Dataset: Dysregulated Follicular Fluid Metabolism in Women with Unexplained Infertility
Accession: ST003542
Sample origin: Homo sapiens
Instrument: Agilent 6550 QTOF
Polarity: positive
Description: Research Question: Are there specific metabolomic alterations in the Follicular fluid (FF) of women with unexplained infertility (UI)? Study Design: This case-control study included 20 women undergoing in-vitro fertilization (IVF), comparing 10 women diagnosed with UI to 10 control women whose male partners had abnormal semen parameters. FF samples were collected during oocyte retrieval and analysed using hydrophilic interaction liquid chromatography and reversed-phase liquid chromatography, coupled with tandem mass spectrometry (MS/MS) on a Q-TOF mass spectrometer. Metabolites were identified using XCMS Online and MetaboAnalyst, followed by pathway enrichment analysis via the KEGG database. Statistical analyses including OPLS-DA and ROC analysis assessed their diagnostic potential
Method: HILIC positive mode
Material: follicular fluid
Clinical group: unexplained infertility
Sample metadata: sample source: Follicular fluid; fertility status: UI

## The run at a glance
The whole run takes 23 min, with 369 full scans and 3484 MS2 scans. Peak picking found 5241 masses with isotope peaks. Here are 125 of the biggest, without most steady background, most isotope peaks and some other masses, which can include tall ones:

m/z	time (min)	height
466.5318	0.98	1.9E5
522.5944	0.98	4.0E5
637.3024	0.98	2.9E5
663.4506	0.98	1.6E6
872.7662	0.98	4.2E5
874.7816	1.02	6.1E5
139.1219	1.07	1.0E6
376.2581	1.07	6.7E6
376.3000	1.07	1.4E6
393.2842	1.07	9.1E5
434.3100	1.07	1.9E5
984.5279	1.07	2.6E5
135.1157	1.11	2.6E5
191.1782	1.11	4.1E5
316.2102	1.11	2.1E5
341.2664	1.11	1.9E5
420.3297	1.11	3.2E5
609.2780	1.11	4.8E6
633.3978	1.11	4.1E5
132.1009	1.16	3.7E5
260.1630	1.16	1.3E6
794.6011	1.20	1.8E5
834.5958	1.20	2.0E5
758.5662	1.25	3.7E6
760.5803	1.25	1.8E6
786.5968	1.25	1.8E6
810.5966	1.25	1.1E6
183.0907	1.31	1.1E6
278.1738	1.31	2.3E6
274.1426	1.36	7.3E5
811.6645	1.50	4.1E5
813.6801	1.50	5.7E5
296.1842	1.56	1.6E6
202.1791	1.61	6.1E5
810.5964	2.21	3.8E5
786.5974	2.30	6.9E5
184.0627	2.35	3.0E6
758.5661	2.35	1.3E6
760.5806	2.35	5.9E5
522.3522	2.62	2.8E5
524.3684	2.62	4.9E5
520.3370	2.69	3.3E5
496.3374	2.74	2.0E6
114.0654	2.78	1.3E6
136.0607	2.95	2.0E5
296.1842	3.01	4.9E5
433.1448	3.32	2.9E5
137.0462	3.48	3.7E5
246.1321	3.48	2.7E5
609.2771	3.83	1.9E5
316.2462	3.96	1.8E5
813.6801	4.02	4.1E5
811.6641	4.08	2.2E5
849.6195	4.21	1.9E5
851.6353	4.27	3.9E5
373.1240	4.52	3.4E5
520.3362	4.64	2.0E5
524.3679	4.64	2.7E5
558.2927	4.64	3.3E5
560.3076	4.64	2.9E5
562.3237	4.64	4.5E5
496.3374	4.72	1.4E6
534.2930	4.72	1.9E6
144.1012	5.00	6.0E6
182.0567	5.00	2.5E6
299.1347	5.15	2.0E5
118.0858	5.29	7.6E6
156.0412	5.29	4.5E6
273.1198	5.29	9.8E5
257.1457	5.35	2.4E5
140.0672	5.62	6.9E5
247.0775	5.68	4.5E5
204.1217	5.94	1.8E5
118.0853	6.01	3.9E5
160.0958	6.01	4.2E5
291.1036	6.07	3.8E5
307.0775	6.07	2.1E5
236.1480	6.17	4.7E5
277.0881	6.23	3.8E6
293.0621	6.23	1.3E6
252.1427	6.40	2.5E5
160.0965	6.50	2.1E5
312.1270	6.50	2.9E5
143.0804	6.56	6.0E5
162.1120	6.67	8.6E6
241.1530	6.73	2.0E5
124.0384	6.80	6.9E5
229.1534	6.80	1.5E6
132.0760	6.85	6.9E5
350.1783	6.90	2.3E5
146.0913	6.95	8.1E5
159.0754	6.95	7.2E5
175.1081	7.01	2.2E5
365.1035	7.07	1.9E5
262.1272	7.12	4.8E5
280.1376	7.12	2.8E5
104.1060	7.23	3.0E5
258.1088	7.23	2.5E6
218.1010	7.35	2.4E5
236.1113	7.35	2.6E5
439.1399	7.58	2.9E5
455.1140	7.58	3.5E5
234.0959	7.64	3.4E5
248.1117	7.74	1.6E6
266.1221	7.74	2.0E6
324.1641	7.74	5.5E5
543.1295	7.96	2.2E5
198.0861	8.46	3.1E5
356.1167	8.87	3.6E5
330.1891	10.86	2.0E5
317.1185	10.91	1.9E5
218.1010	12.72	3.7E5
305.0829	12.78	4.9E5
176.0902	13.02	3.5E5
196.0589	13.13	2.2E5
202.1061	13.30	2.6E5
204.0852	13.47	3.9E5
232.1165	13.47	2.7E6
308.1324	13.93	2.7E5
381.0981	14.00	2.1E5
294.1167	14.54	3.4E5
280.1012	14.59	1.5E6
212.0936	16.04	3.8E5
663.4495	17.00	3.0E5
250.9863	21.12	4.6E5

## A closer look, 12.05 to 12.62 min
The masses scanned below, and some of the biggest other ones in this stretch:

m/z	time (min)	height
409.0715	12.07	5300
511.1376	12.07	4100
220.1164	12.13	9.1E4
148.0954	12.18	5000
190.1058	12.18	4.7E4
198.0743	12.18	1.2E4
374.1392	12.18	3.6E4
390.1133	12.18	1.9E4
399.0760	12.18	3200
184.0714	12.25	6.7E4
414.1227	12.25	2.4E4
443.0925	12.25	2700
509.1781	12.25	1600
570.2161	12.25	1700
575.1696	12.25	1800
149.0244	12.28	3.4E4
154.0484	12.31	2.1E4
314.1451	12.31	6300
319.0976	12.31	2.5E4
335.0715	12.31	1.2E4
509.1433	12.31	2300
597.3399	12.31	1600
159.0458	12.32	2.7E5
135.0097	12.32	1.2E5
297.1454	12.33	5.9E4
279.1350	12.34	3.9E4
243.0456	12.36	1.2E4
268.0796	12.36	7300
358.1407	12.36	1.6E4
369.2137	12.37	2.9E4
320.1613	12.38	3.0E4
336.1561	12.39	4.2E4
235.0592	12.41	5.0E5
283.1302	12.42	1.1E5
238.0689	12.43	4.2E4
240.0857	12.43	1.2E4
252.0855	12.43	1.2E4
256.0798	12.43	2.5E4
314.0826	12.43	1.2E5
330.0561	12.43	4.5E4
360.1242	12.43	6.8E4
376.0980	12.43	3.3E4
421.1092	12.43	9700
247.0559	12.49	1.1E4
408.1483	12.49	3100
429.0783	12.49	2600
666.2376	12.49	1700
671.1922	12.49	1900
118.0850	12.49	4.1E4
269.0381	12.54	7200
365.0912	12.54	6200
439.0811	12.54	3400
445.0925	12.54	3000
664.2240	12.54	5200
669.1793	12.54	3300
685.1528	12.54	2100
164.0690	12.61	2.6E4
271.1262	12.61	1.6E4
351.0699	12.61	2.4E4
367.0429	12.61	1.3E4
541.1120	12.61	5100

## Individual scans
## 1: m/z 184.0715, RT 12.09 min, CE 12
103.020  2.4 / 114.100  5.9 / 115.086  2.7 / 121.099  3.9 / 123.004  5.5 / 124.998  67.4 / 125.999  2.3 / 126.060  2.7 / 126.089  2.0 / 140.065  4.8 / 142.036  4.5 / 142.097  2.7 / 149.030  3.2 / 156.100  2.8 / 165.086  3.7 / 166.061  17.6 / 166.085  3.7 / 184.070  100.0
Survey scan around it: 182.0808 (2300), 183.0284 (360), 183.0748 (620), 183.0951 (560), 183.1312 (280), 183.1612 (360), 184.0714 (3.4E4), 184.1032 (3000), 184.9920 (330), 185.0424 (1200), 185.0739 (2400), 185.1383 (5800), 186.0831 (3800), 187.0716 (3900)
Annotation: Composition C5H15NO4P+; not identified further. A better scan would help confirm this.
Fragment ions:
124.998 C2H6O4P+ loss of C3H9N
166.061 C5H13NO3P+ loss of H2O
184.070 C5H15NO4P+ precursor

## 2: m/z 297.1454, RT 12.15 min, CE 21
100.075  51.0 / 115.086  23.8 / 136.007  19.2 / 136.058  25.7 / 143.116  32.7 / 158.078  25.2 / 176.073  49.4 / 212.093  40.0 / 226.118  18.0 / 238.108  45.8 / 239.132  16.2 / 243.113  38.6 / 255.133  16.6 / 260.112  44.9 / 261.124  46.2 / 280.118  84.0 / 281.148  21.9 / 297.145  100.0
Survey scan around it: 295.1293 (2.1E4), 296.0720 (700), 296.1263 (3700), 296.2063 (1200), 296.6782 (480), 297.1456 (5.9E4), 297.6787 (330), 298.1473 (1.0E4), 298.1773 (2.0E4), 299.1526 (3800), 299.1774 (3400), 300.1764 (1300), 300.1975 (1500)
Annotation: Neutral losses: NH3 to 280.118, 2 H2O to 261.124, 3 H2O to 243.113.

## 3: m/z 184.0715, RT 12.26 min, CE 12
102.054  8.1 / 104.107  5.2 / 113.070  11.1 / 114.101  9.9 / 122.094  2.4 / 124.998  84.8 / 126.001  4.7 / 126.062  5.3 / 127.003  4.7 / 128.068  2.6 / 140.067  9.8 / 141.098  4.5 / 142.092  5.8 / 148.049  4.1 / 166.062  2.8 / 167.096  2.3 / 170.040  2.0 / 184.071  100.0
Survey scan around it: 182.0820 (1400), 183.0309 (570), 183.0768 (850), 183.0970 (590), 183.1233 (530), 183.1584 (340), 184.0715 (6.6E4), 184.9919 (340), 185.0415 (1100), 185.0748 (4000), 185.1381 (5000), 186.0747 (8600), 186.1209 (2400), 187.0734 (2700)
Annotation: Composition C5H15NO4P+; not identified further. A better scan would help confirm this.
Fragment ions:
124.998 C2H6O4P+ loss of C3H9N
184.071 C5H15NO4P+ precursor

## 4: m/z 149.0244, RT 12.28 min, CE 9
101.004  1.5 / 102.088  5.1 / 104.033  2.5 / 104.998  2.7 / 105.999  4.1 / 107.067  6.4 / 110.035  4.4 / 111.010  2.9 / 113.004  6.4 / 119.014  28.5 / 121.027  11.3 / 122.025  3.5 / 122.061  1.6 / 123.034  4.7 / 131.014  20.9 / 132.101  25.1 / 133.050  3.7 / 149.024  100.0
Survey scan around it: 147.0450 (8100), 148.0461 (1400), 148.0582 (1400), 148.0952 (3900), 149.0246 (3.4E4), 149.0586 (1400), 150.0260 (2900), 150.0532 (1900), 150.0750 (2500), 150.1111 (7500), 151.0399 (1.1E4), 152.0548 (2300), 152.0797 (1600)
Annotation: Neutral losses: H2O to 131.014, CH2O to 119.014, 2 H2O to 113.004.

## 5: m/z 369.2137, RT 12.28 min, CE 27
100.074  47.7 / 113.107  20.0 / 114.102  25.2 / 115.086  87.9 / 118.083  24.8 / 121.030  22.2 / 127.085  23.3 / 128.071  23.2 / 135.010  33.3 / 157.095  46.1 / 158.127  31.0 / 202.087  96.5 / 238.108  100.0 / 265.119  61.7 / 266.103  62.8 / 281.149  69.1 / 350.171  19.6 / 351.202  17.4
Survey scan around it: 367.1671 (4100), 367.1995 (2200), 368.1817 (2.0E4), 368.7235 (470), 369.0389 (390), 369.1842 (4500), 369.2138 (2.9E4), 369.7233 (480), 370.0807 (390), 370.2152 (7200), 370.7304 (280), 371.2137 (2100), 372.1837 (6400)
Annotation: Neutral losses: H2O to 351.202. Fragments with one fitting formula: 158.127 C7H16N3O+, 115.086 C5H11N2O+, 114.102 C5H12N3+, 113.107 C6H13N2+, 100.074 C5H10NO+.

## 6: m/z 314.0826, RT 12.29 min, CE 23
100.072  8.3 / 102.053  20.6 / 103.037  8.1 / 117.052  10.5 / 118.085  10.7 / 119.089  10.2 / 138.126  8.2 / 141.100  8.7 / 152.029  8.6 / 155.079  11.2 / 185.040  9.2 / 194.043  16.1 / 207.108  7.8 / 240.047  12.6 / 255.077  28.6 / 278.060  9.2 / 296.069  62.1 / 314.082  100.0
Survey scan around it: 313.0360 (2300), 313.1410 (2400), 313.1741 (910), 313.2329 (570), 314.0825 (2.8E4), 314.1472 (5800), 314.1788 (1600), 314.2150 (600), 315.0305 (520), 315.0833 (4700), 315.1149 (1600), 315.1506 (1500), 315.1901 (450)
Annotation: Composition C11H17NNaO8+; not identified further. Another ion of the same compound would help confirm this.

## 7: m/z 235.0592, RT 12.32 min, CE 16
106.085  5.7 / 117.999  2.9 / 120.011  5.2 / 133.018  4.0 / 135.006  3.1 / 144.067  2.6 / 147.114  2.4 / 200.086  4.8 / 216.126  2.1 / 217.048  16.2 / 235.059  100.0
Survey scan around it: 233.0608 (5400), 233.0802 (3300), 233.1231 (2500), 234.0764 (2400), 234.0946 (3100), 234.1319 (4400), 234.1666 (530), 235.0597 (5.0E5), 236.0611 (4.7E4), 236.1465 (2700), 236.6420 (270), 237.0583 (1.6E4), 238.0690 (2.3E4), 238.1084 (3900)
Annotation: Neutral losses: H2O to 217.048. Fragments with one fitting formula: 106.085 C4H12NO2+.

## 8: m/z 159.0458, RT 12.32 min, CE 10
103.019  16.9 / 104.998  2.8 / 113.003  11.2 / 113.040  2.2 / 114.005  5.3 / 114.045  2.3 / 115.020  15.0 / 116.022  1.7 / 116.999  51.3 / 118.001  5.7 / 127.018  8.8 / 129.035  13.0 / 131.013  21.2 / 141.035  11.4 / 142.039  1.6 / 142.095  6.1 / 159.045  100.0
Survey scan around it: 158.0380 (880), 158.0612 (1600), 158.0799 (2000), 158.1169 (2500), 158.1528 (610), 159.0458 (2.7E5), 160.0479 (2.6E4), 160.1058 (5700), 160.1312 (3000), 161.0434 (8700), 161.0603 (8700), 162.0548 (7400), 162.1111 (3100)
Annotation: Neutral losses: H2O to 141.035, C2H4 to 131.013, CH2O to 129.035, C3H6 to 116.999.

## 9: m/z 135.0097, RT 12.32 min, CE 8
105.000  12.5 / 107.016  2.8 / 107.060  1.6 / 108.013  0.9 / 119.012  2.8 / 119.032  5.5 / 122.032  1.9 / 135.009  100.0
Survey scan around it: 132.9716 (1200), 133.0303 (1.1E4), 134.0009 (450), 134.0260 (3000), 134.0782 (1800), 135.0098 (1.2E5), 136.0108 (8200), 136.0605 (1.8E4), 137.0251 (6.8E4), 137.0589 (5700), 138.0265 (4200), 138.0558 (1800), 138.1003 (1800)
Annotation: Neutral losses: CH2O to 105.000.

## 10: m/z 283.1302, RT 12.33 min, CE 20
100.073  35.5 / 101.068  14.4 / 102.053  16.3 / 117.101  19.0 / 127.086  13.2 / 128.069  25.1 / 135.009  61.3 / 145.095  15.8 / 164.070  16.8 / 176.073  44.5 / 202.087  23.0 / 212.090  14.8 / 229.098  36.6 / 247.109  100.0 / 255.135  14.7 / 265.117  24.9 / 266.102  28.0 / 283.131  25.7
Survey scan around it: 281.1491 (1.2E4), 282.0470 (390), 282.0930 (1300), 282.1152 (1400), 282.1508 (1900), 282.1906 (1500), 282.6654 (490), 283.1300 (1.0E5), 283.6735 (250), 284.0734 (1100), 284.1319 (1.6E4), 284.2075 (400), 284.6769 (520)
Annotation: Ion C10H23N2O5S+, likely [M+H]+ of C10H22N2O5S; structure open.
Fragment ions:
102.053 C4H8NO2+
117.101 C5H13N2O+
127.086 C6H11N2O+
128.069 C6H10NO2+
135.009 C4H7O3S+
145.095 C6H13N2O2+
164.070 C9H10NO2+
176.073 C7H14NO2S+
202.087 C9H16NO2S+
229.098 C10H17N2O2S+ loss of 3 H2O
247.109 C10H19N2O3S+ loss of 2 H2O
255.135 C9H23N2O4S+ loss of CO
266.102 C10H20NO5S+ loss of NH3
283.131 C10H23N2O5S+ precursor

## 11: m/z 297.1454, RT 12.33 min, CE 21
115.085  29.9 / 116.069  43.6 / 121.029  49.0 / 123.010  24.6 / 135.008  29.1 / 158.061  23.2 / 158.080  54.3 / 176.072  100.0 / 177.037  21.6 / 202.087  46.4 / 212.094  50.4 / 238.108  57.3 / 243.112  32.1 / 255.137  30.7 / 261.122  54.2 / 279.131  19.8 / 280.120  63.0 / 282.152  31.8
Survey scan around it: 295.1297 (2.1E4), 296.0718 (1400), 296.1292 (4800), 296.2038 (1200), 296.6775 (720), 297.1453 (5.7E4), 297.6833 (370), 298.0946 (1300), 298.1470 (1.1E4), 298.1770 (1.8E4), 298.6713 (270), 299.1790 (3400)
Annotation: Neutral losses: 3 H2O to 243.112. Fragments with one fitting formula: 116.069 C5H10NO2+, 115.085 C5H11N2O+.

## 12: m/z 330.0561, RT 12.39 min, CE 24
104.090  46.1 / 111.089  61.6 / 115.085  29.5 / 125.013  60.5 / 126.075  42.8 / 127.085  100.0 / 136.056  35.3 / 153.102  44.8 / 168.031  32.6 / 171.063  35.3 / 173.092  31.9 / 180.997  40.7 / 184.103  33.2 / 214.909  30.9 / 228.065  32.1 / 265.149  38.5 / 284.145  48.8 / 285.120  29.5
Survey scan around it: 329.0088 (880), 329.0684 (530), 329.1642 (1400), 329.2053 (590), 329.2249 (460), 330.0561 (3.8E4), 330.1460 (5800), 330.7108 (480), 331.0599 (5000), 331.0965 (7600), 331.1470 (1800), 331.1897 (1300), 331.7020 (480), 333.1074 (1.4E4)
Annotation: Tentative composition C11H17KNO8+. Another ion of the same compound would help confirm this.

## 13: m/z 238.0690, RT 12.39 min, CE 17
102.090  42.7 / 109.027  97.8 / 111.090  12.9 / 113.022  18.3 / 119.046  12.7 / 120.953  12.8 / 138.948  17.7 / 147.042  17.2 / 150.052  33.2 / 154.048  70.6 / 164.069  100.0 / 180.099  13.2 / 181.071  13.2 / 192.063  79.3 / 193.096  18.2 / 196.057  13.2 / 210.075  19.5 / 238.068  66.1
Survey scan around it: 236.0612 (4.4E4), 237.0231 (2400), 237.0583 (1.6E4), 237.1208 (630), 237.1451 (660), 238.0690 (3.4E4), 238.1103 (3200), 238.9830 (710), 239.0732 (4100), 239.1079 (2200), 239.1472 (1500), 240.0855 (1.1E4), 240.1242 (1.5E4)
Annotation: Tentative composition C11H12NO5+.
Fragment ions:
109.027 C6H5O2+
113.022 C5H5O3+
147.042 C9H7O2+ loss of C2H5NO3
154.048 C7H8NO3+ loss of C4H4O2
164.069 C9H10NO2+ loss of C2H2O3
181.071 C9H11NO3+•
192.063 C10H10NO3+ loss of CH2O2
210.075 C10H12NO4+ loss of CO
238.068 C11H12NO5+ precursor

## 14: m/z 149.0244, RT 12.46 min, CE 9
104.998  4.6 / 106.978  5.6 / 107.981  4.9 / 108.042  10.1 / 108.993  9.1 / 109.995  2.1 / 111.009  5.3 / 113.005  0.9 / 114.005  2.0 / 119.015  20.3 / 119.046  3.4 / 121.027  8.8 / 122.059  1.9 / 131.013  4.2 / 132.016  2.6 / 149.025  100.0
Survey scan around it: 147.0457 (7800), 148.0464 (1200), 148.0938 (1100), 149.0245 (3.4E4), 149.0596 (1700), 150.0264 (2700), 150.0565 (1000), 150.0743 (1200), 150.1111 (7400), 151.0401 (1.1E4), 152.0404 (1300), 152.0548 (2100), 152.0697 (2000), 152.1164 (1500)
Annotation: Neutral losses: H2O to 131.013, CH2O to 119.015, C3H6 to 106.978.

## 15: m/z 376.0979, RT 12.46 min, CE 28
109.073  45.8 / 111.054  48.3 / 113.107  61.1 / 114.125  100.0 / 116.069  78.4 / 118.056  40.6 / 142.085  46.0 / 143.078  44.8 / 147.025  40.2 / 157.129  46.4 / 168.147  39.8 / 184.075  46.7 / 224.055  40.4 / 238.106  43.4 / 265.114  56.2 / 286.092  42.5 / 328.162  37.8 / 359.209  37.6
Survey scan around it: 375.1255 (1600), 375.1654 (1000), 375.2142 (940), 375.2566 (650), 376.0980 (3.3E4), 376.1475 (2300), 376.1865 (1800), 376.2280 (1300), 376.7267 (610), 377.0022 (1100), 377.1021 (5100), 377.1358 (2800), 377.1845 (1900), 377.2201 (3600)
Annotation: Fragments with one fitting formula: 142.085 C7H12NO2+, 113.107 C6H13N2+, 111.054 C5H7N2O+.

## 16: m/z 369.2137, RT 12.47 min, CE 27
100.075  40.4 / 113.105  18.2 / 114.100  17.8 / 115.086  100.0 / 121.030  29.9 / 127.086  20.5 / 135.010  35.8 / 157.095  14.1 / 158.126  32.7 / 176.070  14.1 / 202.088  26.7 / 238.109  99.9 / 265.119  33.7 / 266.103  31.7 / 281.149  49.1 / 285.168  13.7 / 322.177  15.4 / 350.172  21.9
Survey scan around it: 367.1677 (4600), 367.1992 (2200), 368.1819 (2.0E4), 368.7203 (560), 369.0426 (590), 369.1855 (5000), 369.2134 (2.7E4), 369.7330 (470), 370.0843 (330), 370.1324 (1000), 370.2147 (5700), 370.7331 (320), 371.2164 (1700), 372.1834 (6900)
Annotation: Fragments with one fitting formula: 100.075 C5H10NO+.

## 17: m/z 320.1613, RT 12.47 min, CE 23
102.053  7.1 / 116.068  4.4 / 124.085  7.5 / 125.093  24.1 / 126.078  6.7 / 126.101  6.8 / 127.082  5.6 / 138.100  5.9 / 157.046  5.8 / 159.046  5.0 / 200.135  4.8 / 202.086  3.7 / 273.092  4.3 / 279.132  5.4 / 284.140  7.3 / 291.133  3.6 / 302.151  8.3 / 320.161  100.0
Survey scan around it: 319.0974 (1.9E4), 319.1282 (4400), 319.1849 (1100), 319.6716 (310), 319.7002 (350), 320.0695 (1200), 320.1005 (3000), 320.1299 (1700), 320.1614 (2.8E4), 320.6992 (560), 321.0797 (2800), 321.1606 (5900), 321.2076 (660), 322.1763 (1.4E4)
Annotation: Neutral losses: 2 H2O to 284.140. Fragments with one fitting formula: 126.101 C6H12N3+, 124.085 C6H10N3+.

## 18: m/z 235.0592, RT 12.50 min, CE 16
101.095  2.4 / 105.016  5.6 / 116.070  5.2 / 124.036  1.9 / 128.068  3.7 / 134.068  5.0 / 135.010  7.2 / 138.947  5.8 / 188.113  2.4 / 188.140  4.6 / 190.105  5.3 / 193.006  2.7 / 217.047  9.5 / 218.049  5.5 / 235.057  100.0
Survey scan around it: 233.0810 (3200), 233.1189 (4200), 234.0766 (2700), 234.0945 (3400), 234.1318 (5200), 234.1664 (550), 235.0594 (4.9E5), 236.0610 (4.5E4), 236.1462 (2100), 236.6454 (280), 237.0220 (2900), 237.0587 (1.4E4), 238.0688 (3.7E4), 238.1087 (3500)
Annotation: Neutral losses: H2O to 217.047.

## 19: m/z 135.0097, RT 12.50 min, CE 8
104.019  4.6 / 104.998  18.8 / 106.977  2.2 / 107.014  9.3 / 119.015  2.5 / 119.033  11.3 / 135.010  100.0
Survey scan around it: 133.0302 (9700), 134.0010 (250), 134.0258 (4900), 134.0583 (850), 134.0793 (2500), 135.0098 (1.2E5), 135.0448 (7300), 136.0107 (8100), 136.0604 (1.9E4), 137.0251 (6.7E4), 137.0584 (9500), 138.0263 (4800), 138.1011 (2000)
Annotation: Neutral losses: CO to 107.014, CH2O to 104.998.

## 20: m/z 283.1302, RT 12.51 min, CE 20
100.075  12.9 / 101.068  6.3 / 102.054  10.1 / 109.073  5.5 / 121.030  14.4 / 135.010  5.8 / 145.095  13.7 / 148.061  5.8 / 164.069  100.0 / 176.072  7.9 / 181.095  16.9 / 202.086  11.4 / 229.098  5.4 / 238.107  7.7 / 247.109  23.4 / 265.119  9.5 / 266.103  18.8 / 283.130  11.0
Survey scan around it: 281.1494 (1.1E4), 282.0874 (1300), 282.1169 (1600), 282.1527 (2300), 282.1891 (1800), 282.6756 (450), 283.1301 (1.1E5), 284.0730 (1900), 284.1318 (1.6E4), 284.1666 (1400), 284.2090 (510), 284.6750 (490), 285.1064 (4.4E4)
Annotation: Ion C10H23N2O5S+, likely [M+H]+ of C10H22N2O5S; structure open. A better scan would help confirm this.
Fragment ions:
100.075 C5H10NO+
102.054 C4H8NO2+
121.030 C4H9O2S+
135.010 C4H7O3S+
145.095 C6H13N2O2+
164.069 C9H10NO2+
176.072 C7H14NO2S+
181.095 C9H13N2O2+
229.098 C10H17N2O2S+ loss of 3 H2O
247.109 C10H19N2O3S+ loss of 2 H2O
265.119 C10H21N2O4S+ loss of H2O
266.103 C10H20NO5S+ loss of NH3
283.130 C10H23N2O5S+ precursor

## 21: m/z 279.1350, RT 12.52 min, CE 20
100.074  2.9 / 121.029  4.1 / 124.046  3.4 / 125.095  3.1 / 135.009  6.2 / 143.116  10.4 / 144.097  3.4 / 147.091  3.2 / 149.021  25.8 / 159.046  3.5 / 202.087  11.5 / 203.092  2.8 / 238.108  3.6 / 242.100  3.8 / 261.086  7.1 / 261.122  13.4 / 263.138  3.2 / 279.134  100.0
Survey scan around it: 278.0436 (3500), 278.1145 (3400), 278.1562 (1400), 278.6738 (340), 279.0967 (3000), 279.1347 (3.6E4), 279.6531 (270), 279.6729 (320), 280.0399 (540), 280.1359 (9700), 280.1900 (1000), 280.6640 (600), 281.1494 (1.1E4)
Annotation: Fragments with one fitting formula: 125.095 C8H13O+.

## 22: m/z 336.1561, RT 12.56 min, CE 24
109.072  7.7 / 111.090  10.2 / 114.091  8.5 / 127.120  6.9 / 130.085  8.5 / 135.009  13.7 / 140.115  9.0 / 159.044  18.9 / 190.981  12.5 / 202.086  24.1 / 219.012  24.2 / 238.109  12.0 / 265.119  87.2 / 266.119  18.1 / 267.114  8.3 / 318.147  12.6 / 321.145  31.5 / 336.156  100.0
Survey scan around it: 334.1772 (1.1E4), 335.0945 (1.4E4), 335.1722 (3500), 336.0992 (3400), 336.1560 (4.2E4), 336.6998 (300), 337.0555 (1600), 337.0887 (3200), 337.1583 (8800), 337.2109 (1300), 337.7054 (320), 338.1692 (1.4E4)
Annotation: Formula candidates: C13H26N3O5S+ 0.63. Top candidate: [M+H]+ of C13H25N3O5S. If C13H26N3O5S+: assigned product ions: 265.119 C10H21N2O4S+, 135.009 C4H7O3S+, 130.085 C6H12NO2+, 114.091 C6H12NO+, 111.090 C6H11N2+.

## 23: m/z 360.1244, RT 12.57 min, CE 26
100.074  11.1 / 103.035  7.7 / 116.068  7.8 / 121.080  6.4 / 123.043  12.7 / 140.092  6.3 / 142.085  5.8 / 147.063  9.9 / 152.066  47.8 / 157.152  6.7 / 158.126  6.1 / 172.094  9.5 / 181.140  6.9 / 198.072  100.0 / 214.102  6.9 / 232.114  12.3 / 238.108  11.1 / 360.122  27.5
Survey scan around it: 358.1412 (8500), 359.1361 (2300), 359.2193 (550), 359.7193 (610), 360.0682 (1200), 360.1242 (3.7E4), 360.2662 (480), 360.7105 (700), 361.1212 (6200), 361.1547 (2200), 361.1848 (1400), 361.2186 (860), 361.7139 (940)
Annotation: Neutral losses: C6H10O5 to 198.072. Fragments with one fitting formula: 142.085 C7H12NO2+, 140.092 C5H10N5+, 123.043 C7H7O2+, 100.074 C5H10NO+.

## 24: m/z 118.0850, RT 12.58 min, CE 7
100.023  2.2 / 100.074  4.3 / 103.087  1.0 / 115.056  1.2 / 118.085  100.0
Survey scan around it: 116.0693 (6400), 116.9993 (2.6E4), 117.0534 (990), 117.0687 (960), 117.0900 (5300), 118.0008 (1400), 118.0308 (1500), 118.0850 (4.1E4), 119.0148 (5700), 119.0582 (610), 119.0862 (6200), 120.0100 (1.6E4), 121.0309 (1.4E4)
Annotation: Tentative composition C5H12NO2+.

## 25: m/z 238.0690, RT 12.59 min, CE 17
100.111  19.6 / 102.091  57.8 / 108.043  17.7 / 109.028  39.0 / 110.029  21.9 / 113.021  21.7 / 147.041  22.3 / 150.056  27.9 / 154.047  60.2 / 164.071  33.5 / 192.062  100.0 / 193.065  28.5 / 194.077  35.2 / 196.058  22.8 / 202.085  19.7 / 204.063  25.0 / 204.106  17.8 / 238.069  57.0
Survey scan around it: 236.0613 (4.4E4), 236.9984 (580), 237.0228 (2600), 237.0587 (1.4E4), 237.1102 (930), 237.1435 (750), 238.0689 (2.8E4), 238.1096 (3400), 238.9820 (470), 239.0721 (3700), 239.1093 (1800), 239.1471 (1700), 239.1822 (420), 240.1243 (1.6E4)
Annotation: Tentative composition C11H12NO5+. May be an in-source fragment.

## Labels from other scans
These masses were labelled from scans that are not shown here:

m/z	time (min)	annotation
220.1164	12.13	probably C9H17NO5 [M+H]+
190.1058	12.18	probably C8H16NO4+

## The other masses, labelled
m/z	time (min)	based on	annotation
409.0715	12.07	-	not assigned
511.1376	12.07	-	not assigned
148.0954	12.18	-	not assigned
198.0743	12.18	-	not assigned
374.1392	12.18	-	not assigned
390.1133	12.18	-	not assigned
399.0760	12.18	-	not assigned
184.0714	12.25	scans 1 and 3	probably C5H15NO4P+
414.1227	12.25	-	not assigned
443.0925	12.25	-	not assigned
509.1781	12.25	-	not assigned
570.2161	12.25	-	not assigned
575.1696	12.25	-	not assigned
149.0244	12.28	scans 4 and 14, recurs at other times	not assigned (perhaps background, or a peak's tail)
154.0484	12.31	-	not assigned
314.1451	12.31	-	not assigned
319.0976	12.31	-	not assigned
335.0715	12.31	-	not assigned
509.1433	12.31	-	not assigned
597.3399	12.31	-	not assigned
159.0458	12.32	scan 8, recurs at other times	not assigned (perhaps background, or a peak's tail)
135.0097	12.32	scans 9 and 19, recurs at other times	not assigned (perhaps background, or a peak's tail)
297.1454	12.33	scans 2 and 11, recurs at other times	not assigned (perhaps background, or a peak's tail)
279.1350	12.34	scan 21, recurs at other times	not assigned (perhaps background, or a peak's tail)
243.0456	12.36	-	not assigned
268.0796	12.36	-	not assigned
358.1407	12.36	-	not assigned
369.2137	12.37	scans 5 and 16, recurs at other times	not assigned (perhaps background, or a peak's tail)
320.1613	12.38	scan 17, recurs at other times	not assigned (perhaps background, or a peak's tail)
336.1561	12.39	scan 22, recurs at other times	not assigned (perhaps background, or a peak's tail)
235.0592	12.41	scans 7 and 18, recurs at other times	not assigned (perhaps background, or a peak's tail)
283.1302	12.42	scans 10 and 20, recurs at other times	probably C10H22N2O5S [M+H]+ (perhaps background, or a peak's tail)
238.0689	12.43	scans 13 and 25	tentatively C11H12NO5+
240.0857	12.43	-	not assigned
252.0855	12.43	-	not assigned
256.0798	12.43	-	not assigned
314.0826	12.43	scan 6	probably C11H17NNaO8+
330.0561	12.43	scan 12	tentatively C11H17KNO8+
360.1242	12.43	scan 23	not assigned
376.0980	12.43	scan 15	not assigned
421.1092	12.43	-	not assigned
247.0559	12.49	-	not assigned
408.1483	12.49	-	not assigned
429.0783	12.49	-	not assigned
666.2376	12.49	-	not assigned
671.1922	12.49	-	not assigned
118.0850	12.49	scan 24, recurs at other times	tentatively C5H12NO2+ (perhaps background, or a peak's tail)
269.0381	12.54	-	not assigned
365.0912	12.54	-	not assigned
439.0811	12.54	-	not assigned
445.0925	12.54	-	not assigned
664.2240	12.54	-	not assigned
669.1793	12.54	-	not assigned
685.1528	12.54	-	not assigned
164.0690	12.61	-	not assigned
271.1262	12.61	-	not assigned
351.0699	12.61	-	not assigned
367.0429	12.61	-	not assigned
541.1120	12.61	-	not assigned